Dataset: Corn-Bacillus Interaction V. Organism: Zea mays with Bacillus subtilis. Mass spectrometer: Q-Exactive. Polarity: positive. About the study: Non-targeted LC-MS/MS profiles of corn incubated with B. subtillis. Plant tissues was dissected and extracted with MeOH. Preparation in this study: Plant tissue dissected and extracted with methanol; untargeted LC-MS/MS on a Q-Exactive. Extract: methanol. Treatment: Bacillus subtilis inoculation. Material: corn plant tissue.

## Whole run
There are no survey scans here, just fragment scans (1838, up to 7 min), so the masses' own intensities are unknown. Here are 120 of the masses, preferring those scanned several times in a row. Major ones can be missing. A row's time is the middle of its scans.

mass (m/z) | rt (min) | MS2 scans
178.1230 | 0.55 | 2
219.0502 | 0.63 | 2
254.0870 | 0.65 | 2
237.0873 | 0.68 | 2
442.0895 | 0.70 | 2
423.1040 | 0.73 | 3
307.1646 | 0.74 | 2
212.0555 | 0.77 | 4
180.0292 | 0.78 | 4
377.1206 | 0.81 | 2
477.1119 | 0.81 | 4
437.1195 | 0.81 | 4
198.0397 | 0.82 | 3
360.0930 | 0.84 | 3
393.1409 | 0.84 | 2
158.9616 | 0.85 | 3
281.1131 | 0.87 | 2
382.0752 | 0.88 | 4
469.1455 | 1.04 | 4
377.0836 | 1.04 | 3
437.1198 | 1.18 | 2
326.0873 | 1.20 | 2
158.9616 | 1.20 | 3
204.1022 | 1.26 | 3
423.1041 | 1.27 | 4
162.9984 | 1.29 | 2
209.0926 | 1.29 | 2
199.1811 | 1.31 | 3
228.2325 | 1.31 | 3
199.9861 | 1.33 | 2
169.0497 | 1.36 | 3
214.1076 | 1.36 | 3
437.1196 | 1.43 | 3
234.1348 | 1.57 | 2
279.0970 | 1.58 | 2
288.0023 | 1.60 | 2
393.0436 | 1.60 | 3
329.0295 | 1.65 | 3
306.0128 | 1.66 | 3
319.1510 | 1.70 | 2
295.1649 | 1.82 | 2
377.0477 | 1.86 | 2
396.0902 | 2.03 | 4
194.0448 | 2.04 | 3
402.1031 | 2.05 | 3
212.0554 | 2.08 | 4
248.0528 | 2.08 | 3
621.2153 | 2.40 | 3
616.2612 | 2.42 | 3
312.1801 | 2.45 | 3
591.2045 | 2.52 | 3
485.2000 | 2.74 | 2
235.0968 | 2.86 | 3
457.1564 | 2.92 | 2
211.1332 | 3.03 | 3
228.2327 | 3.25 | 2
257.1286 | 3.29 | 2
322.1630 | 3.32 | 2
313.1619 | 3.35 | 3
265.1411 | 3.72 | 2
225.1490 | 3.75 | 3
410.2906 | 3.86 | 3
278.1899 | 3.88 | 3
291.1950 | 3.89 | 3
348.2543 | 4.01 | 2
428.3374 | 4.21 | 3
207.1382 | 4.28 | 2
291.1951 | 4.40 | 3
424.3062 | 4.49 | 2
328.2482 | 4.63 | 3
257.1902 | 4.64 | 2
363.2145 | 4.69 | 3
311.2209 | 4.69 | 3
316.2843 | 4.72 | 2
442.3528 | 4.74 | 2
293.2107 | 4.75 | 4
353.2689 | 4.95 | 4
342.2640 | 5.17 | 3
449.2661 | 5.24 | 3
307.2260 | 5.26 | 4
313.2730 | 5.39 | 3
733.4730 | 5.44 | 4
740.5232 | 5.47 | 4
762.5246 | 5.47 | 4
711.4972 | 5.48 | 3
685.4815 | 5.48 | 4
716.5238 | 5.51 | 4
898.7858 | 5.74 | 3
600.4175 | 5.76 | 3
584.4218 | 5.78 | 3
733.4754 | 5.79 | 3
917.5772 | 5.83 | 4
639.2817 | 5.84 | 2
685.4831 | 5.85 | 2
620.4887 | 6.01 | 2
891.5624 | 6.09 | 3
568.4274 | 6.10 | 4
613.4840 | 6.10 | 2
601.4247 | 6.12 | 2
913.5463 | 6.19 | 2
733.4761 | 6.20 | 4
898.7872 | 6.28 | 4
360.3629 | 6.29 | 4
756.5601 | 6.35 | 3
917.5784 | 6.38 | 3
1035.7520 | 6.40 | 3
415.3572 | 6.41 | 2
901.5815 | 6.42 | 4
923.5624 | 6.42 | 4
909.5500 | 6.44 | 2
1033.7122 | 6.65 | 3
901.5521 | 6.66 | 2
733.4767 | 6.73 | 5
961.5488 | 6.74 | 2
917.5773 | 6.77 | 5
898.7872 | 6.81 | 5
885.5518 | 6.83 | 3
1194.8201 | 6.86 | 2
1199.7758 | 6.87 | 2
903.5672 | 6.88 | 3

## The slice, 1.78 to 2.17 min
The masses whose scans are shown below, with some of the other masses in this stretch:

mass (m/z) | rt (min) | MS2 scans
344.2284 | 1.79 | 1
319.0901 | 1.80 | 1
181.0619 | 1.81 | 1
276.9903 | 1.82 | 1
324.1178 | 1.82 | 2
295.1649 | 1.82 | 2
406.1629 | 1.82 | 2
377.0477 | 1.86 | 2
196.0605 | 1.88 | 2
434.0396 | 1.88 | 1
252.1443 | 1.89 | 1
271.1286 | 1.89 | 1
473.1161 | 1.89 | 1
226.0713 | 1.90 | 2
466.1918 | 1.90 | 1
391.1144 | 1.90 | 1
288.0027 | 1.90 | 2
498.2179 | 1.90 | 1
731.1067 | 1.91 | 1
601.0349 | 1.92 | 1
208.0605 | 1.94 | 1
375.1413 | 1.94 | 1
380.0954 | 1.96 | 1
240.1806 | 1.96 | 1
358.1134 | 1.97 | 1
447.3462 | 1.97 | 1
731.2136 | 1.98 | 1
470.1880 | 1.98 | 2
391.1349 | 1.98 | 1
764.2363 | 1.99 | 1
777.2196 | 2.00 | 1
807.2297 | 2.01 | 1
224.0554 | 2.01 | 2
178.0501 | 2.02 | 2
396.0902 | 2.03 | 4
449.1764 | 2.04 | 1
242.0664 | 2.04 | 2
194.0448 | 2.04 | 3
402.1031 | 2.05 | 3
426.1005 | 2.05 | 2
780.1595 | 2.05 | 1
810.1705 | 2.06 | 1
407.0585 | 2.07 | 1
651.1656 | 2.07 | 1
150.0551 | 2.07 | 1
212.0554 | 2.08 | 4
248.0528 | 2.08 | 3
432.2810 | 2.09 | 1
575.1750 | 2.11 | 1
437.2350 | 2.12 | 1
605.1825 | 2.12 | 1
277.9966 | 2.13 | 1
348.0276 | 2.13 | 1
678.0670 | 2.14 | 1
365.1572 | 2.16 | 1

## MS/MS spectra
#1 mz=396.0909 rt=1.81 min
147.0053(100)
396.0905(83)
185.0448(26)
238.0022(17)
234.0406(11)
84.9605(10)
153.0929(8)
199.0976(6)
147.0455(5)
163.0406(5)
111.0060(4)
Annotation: [M+Na]+ of C15H19NO10; a weak lead is DIMBOA + O-Hex, COc1ccc2c(c1)OC(OC1OC(CO)C(O)C(O)C1O)C(=O)N2O or something close to it. A better scan would help confirm this. (p = 0.63).
Fragment ions: 396.0905 precursor; 234.0406 C11H8NO5+; 185.0448 C8H9O5+; 147.0053 C6H4NaO3+; 111.0060 C3H4NaO3+

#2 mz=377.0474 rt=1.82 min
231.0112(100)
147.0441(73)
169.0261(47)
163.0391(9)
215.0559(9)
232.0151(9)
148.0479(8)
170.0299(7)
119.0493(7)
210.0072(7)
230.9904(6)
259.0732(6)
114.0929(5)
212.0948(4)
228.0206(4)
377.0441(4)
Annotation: [M+Na]+ of C15H14O10; best candidate, uncertain: O=C(O)CC(O)(C(=O)O)C(OC(=O)C=Cc1ccc(O)cc1)C(=O)O. (p = 0.59).
Possible structures for C15H14O10 [M+Na]+ (probability): O=C(O)CC(O)(C(=O)O)C(OC(=O)C=Cc1ccc(O)cc1)C(=O)O, p=0.59; not listed, p=0.41
Fragment ions: 377.0441 precursor; 231.0112 C6H8NaO8+; 215.0559 C9H11O6+; 169.0261 C9H6NaO2+; 163.0391 C9H7O3+; 147.0441 C9H7O2+; 119.0493 C8H7O+

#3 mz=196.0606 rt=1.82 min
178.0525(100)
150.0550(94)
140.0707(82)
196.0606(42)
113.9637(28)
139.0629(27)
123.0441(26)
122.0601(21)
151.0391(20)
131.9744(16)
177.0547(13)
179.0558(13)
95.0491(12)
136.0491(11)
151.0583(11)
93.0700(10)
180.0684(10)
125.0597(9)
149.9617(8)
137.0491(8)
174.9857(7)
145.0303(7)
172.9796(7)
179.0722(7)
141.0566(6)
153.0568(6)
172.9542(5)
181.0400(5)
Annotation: C9H10NO4+; most likely C9H9NO4 as [M+H]+. No structure assigned. (p = 0.96).
Possible structures for C9H9NO4 [M+H]+ (probability): 2-Hydroxy-7-methoxy-2H-1,4-benzoxazin-3(4H)-one, COc1ccc2c(c1)OC(O)C(=O)N2, p=0.42; not listed, p=0.58
Fragment ions: 196.0606 precursor; 151.0391 C8H7O3+ loss of CH3NO; 150.0550 C8H8NO2+ loss of CH2O2; 140.0707 C7H10NO2+ loss of C2O2; 139.0629 C7H9NO2+•; 125.0597 C7H9O2+ loss of C2HNO2; 123.0441 C7H7O2+ loss of C2H3NO2; 122.0601 C7H8NO+ loss of C2H2O3; 95.0491 C6H7O+; 93.0700 C7H9+

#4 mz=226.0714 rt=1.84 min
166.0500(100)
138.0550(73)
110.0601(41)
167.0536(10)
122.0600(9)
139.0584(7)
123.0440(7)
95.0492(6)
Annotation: Formula C10H11NO5, ion [M+H]+. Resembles HDMBOA (O(C)N1C(=O)C(O)Oc2cc(OC)ccc21) but not peak for peak; possibly an isomer. Class: Organoheterocyclic compounds / Benzoxazines.
Fragment ions: 166.0500 C8H8NO3+ loss of C2H4O2; 138.0550 C7H8NO2+ loss of C3H4O3; 122.0600 C7H8NO+; 110.0601 C6H8NO+

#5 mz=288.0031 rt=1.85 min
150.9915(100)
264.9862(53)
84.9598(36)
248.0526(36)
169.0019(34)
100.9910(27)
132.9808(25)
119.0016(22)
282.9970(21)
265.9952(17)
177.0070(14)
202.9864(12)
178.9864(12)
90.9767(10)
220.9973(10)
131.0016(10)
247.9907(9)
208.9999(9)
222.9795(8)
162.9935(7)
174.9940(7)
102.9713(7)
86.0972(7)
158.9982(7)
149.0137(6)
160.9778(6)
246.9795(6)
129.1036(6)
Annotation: Likely calcium adduct ion: CaC9H9N2O5Na+. (p = 0.73)

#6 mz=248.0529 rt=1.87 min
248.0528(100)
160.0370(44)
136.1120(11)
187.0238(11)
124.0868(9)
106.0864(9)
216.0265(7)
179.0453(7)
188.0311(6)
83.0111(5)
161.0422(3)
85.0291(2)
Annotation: C10H11NNaO5+; most likely C10H11NO5 as [M+Na]+. No structure assigned. Another ion of the same compound would help confirm this. (p = 0.89).
Fragment ions: 248.0528 precursor; 216.0265 C9H7NNaO4+ loss of CH4O; 188.0311 C8H7NNaO3+ loss of C2H4O2; 187.0238 C8H6NNaO3+•; 160.0370 C7H7NNaO2+ loss of C3H4O3; 85.0291 C4H5O2+; 83.0111 C2H4NaO2+

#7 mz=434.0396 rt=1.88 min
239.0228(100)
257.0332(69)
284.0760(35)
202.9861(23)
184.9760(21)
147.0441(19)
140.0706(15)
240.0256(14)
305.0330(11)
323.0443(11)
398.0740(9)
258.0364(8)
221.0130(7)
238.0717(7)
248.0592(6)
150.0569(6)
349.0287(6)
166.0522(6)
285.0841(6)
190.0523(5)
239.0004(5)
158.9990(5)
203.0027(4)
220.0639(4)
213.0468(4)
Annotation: By mass alone: 140.0706 C7H10NO2+. Candidate ion formulas, none certain: C15H16NO12S+, score 0.10. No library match.

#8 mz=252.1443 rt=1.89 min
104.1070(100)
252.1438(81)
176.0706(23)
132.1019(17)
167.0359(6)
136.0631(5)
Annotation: Best ion formula, uncertain: C10H22NO6+. Another ion of the same compound would help confirm this. (p = 0.50).
Fragment ions: 252.1438 precursor; 132.1019 C6H14NO2+; 104.1070 C5H14NO+

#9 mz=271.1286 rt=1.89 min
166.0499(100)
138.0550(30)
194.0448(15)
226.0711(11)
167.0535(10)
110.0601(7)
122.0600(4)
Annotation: Best ion formula, uncertain: C12H19N2O5+. (p = 0.52).
Possible structures for C12H15NO5 [M+NH4]+ (probability): CCOC1Oc2cc(OC)ccc2N(OC)C1=O (in silico), p=0.11; not listed, p=0.89
Fragment ions: 226.0711 C10H12NO5+ loss of C2H7N; 194.0448 C9H8NO4+; 166.0499 C8H8NO3+; 138.0550 C7H8NO2+; 122.0600 C7H8NO+; 110.0601 C6H8NO+

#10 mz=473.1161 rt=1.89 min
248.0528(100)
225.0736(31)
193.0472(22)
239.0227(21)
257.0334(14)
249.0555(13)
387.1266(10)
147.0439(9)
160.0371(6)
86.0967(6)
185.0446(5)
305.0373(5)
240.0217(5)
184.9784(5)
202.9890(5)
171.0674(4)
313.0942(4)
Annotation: Appears at about the same time as scan 4, and the two masses fit one molecule, C10H11NO5, as [M+H]+ there and [2M+Na]+ here. So this ion is probably C20H22N2NaO10+.
Fragment ions: 305.0373 C11H10N2NaO7+; 248.0528 C10H11NNaO5+; 225.0736 C9H14NaO5+; 193.0472 C8H10NaO4+; 185.0446 C8H9O5+; 160.0371 C7H7NNaO2+; 147.0439 C9H7O2+; 86.0967 C5H12N+

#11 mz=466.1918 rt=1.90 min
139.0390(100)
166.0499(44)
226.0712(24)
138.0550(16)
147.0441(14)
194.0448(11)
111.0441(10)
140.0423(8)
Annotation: Best ion formula, uncertain: C19H32NO12+. (p = 0.68).
Fragment ions: 226.0712 C10H12NO5+; 194.0448 C9H8NO4+; 166.0499 C8H8NO3+; 147.0441 C9H7O2+; 139.0390 C7H7O3+; 138.0550 C7H8NO2+; 111.0441 C6H7O2+

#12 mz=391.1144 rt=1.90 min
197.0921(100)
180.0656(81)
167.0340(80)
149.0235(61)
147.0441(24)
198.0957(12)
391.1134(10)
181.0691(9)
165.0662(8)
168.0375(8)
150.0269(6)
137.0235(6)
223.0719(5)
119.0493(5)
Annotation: Best ion formula, uncertain: C18H19N2O8+. Another ion of the same compound would help confirm this. (p = 0.73).
Fragment ions: 391.1134 precursor; 223.0719 C10H11N2O4+; 197.0921 C9H13N2O3+; 180.0656 C9H10NO3+; 167.0340 C8H7O4+; 165.0662 C8H9N2O2+; 149.0235 C8H5O3+; 147.0441 C9H7O2+; 137.0235 C7H5O3+; 119.0493 C8H7O+

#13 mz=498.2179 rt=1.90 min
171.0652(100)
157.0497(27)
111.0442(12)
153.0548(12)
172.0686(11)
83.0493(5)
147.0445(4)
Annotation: C20H36NO13+; most likely C20H32O13 as [M+NH4]+. No structure assigned. (p = 0.83).
Fragment ions: 171.0652 C8H11O4+; 157.0497 C7H9O4+; 153.0548 C8H9O3+; 147.0445 C9H7O2+; 111.0442 C6H7O2+; 83.0493 C5H7O+

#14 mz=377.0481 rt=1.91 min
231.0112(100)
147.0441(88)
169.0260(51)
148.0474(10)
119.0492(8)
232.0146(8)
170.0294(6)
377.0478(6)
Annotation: [M+Na]+ of C15H14O10; best candidate, uncertain: O=C(O)CC(O)(C(=O)O)C(OC(=O)C=Cc1ccc(O)cc1)C(=O)O. (p = 0.61).
Possible structures for C15H14O10 [M+Na]+ (probability): O=C(O)CC(O)(C(=O)O)C(OC(=O)C=Cc1ccc(O)cc1)C(=O)O, p=0.61; not listed, p=0.39
Fragment ions: 377.0478 precursor; 231.0112 C6H8NaO8+; 169.0260 C9H6NaO2+; 147.0441 C9H7O2+; 119.0492 C8H7O+

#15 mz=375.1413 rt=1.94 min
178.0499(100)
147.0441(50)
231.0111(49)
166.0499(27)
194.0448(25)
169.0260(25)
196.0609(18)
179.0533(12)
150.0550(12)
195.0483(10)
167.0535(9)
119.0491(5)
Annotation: [M+NH4]+ of C15H19NO9; a weak lead is HMBOA + O-Hex, COc1ccc2c(c1)OC(OC1OC(CO)C(O)C(O)C1O)C(=O)N2 or something close to it. (p = 0.68).
Fragment ions: 196.0609 C9H10NO4+; 194.0448 C9H8NO4+; 178.0499 C9H8NO3+; 166.0499 C8H8NO3+; 150.0550 C8H8NO2+; 147.0441 C9H7O2+; 119.0491 C8H7O+

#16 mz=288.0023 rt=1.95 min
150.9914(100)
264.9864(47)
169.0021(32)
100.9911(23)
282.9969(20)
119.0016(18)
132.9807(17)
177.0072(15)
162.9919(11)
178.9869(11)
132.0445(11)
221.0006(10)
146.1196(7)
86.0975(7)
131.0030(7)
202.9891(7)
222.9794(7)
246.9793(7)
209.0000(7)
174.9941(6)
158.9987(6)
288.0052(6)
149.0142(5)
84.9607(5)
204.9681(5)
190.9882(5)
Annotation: Likely calcium adduct ion: CaC9H9N2O5Na+. (p = 0.73)

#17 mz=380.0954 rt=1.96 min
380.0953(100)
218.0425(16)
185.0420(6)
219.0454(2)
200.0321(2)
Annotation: Elutes with scan 15, and the two masses fit one molecule, C15H19NO9, as [M+NH4]+ there and [M+Na]+ here. [M+Na]+ of C15H19NO9; probably HMBOA + O-Hex, COc1ccc2c(c1)OC(OC1OC(CO)C(O)C(O)C1O)C(=O)N2 or a near isomer. (p = 0.70).
Fragment ions: 380.0953 precursor; 218.0425 C9H9NNaO4+; 200.0321 C9H7NNaO3+; 185.0420 C6H10NaO5+

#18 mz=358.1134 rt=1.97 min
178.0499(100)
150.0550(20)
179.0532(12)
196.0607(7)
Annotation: Comes out with scan 17, and together they fit one molecule, C15H19NO9, as [M+Na]+ there and [M+H]+ here. [M+H]+ of C15H19NO9; probably HMBOA + O-Hex, COc1ccc2c(c1)OC(OC1OC(CO)C(O)C(O)C1O)C(=O)N2 or a near isomer. (p = 0.75).
Fragment ions: 196.0607 C9H10NO4+; 178.0499 C9H8NO3+; 150.0550 C8H8NO2+

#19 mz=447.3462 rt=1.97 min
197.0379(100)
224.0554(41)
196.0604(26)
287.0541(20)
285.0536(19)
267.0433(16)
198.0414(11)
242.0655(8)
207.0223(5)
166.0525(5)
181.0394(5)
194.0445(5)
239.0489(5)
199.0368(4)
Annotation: Best ion formula, uncertain: C28H47O4+. A better scan would help confirm this. Much of the strong signal is not assigned to this ion.

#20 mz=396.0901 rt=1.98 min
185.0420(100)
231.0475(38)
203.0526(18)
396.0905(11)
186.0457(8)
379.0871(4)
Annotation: [M+Na]+ of C15H19NO10; probably DIMBOA + O-Hex, COc1ccc2c(c1)OC(OC1OC(CO)C(O)C(O)C1O)C(=O)N2O or a near isomer. (p = 0.86).
Fragment ions: 396.0905 precursor; 231.0475 C7H12NaO7+; 203.0526 C6H12NaO6+; 185.0420 C6H10NaO5+

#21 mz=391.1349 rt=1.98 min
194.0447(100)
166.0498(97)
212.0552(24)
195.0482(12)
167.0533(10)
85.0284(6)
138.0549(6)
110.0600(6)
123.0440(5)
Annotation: Elutes with scan 20, and the two masses fit one molecule, C15H19NO10, as [M+Na]+ there and [M+NH4]+ here. DIMBOA + O-Hex, COc1ccc2c(c1)OC(OC1OC(CO)C(O)C(O)C1O)C(=O)N2O or a close isomer (C15H19NO10, [M+NH4]+). (p = 0.90). Class: Organooxygen compounds.
Fragment ions: 212.0552 C9H10NO5+; 194.0447 C9H8NO4+; 166.0498 C8H8NO3+; 138.0549 C7H8NO2+; 123.0440 C7H7O2+; 110.0600 C6H8NO+; 85.0284 C4H5O2+

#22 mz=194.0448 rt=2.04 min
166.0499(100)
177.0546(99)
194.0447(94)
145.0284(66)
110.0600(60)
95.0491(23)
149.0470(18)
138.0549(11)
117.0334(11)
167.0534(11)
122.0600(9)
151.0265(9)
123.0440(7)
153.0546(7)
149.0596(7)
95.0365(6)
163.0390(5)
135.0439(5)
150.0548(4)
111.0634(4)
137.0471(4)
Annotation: Composition C9H8NO4+; not identified further. (p = 1.00).
Fragment ions: 194.0447 precursor; 166.0499 C8H8NO3+ loss of CO; 150.0548 C8H8NO2+ loss of CO2; 149.0470 C8H7NO2+•; 138.0549 C7H8NO2+ loss of C2O2; 135.0439 C8H7O2+ loss of CHNO2; 123.0440 C7H7O2+ loss of C2HNO2; 122.0600 C7H8NO+ loss of C2O3; 117.0334 C8H5O+ loss of CH3NO3; 110.0600 C6H8NO+ loss of C3O3; 95.0491 C6H7O+ loss of C3HNO3

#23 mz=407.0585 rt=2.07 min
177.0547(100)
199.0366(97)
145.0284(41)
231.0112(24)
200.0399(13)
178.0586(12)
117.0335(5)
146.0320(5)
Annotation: C16H16NaO11+; most likely C16H16O11 as [M+Na]+. No structure assigned. (p = 0.99).
Possible structures for C16H16O11 [M+Na]+ (probability): 2-Feruloylhydroxycitric acid, COc1cc(C=CC(=O)OC(C(=O)O)C(O)(CC(=O)O)C(=O)O)ccc1O, p=0.45; not listed, p=0.55
Fragment ions: 231.0112 C6H8NaO8+; 199.0366 C10H8NaO3+; 177.0547 C10H9O3+; 145.0284 C9H5O2+; 117.0335 C8H5O+

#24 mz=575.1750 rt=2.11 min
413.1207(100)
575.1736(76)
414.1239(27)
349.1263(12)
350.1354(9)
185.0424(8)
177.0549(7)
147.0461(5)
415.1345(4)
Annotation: C26H32NaO13+; most likely C26H32O13 as [M+Na]+. No structure assigned. (p = 0.98).
Fragment ions: 575.1736 precursor; 415.1345 C20H24NaO8+; 413.1207 C20H22NaO8+; 349.1263 C16H22NaO7+; 185.0424 C6H10NaO5+; 177.0549 C10H9O3+

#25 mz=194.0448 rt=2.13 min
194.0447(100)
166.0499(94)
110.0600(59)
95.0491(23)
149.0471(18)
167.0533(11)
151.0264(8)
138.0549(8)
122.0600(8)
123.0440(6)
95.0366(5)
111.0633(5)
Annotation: Composition C9H8NO4+; not identified further. (p = 1.00).
Fragment ions: 194.0447 precursor; 166.0499 C8H8NO3+ loss of CO; 149.0471 C8H7NO2+•; 138.0549 C7H8NO2+ loss of C2O2; 123.0440 C7H7O2+ loss of C2HNO2; 122.0600 C7H8NO+ loss of C2O3; 110.0600 C6H8NO+ loss of C3O3; 95.0491 C6H7O+ loss of C3HNO3

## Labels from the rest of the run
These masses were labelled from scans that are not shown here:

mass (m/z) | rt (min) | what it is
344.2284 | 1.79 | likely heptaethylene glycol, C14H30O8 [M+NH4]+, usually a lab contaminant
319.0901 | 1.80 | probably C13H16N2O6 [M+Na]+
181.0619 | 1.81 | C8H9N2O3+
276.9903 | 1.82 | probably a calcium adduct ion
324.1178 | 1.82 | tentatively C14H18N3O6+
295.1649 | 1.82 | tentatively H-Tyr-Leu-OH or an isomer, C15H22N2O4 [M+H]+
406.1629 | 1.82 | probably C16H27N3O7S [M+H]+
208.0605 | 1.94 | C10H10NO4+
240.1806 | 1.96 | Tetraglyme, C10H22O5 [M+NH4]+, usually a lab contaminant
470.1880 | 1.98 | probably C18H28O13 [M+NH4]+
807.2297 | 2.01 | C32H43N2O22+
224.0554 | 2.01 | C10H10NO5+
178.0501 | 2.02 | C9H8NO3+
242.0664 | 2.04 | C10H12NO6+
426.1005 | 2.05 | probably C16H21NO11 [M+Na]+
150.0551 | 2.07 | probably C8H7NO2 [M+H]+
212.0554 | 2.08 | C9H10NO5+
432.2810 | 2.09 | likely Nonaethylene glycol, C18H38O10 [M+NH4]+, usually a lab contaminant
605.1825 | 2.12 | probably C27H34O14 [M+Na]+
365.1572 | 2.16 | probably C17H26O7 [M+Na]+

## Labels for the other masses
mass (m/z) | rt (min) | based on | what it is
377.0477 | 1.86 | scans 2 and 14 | tentatively O=C(O)CC(O)(C(=O)O)C(OC(=O)C=Cc1ccc(O)cc1)C(=O)O, C15H14O10 [M+Na]+
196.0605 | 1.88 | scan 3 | probably C9H9NO4 [M+H]+
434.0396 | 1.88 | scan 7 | unassigned
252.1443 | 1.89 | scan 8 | tentatively C10H22NO6+
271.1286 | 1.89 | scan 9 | tentatively C12H19N2O5+
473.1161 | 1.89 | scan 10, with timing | probably [2M+Na]+ of the molecule that gives 226.0713 (tentatively HDMBOA or an isomer)
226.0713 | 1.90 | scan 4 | tentatively HDMBOA or an isomer, C10H11NO5 [M+H]+
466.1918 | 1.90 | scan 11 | tentatively C19H32NO12+
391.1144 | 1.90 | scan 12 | tentatively C18H19N2O8+
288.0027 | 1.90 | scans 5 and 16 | probably a calcium adduct ion
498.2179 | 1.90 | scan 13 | probably C20H32O13 [M+NH4]+
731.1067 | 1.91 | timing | probably [2M+Na]+ of the molecule that gives 377.0477 (C15H14O10)
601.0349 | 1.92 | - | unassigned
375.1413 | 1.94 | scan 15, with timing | probably [M+NH4]+ of the molecule that gives 358.1134 (likely HMBOA + O-Hex or an isomer)
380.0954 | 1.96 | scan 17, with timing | probably [M+Na]+ of the molecule that gives 358.1134 (likely HMBOA + O-Hex or an isomer)
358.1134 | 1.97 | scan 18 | likely HMBOA + O-Hex or an isomer, C15H19NO9 [M+H]+
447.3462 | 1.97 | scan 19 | tentatively C28H47O4+ (the spectrum may be mixed)
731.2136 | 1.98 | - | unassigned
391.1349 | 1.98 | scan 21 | DIMBOA + O-Hex or an isomer, C15H19NO10 [M+NH4]+
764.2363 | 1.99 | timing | probably [2M+NH4]+ of the molecule that gives 391.1349 (DIMBOA + O-Hex or an isomer)
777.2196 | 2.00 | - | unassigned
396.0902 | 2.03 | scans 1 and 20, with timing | probably [M+Na]+ of the molecule that gives 391.1349 (DIMBOA + O-Hex or an isomer)
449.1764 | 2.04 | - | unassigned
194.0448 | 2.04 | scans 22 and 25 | C9H8NO4+
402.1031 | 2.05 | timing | probably [M+NH4]+ of the molecule that gives 407.0585 (C16H16O11)
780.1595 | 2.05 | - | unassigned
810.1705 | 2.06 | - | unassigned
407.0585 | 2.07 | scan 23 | probably C16H16O11 [M+Na]+
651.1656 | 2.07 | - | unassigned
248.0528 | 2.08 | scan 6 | probably C10H11NO5 [M+Na]+
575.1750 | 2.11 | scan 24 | probably C26H32O13 [M+Na]+
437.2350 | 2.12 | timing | probably [M+Na]+ of the molecule that gives 432.2810 (likely Nonaethylene glycol), usually a lab contaminant
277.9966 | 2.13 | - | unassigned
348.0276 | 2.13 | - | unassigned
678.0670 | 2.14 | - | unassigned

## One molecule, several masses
- At 1.86 min, 2 masses probably come from one molecule, tentatively O=C(O)CC(O)(C(=O)O)C(OC(=O)C=Cc1ccc(O)cc1)C(=O)O (C15H14O10): 377.0477 [M+Na]+ and 731.1067 [2M+Na]+.
- At 1.90 min, 2 masses probably come from one molecule, tentatively HDMBOA or an isomer (C10H11NO5): 226.0713 [M+H]+ and 473.1161 [2M+Na]+.
- At 1.97 min, 3 masses probably come from one molecule, likely HMBOA + O-Hex or an isomer (C15H19NO9): 358.1134 [M+H]+, 380.0954 [M+Na]+ and 375.1413 [M+NH4]+.
- At 1.98 min, 3 masses probably come from one molecule, DIMBOA + O-Hex or an isomer (C15H19NO10): 391.1349 [M+NH4]+, 396.0902 [M+Na]+ and 764.2363 [2M+NH4]+.
- At 2.07 min, 2 masses probably come from one molecule, C16H16O11: 407.0585 [M+Na]+ and 402.1031 [M+NH4]+.
- At 2.09 min, 2 masses probably come from one molecule, likely Nonaethylene glycol (C18H38O10), usually a lab contaminant: 432.2810 [M+NH4]+ and 437.2350 [M+Na]+.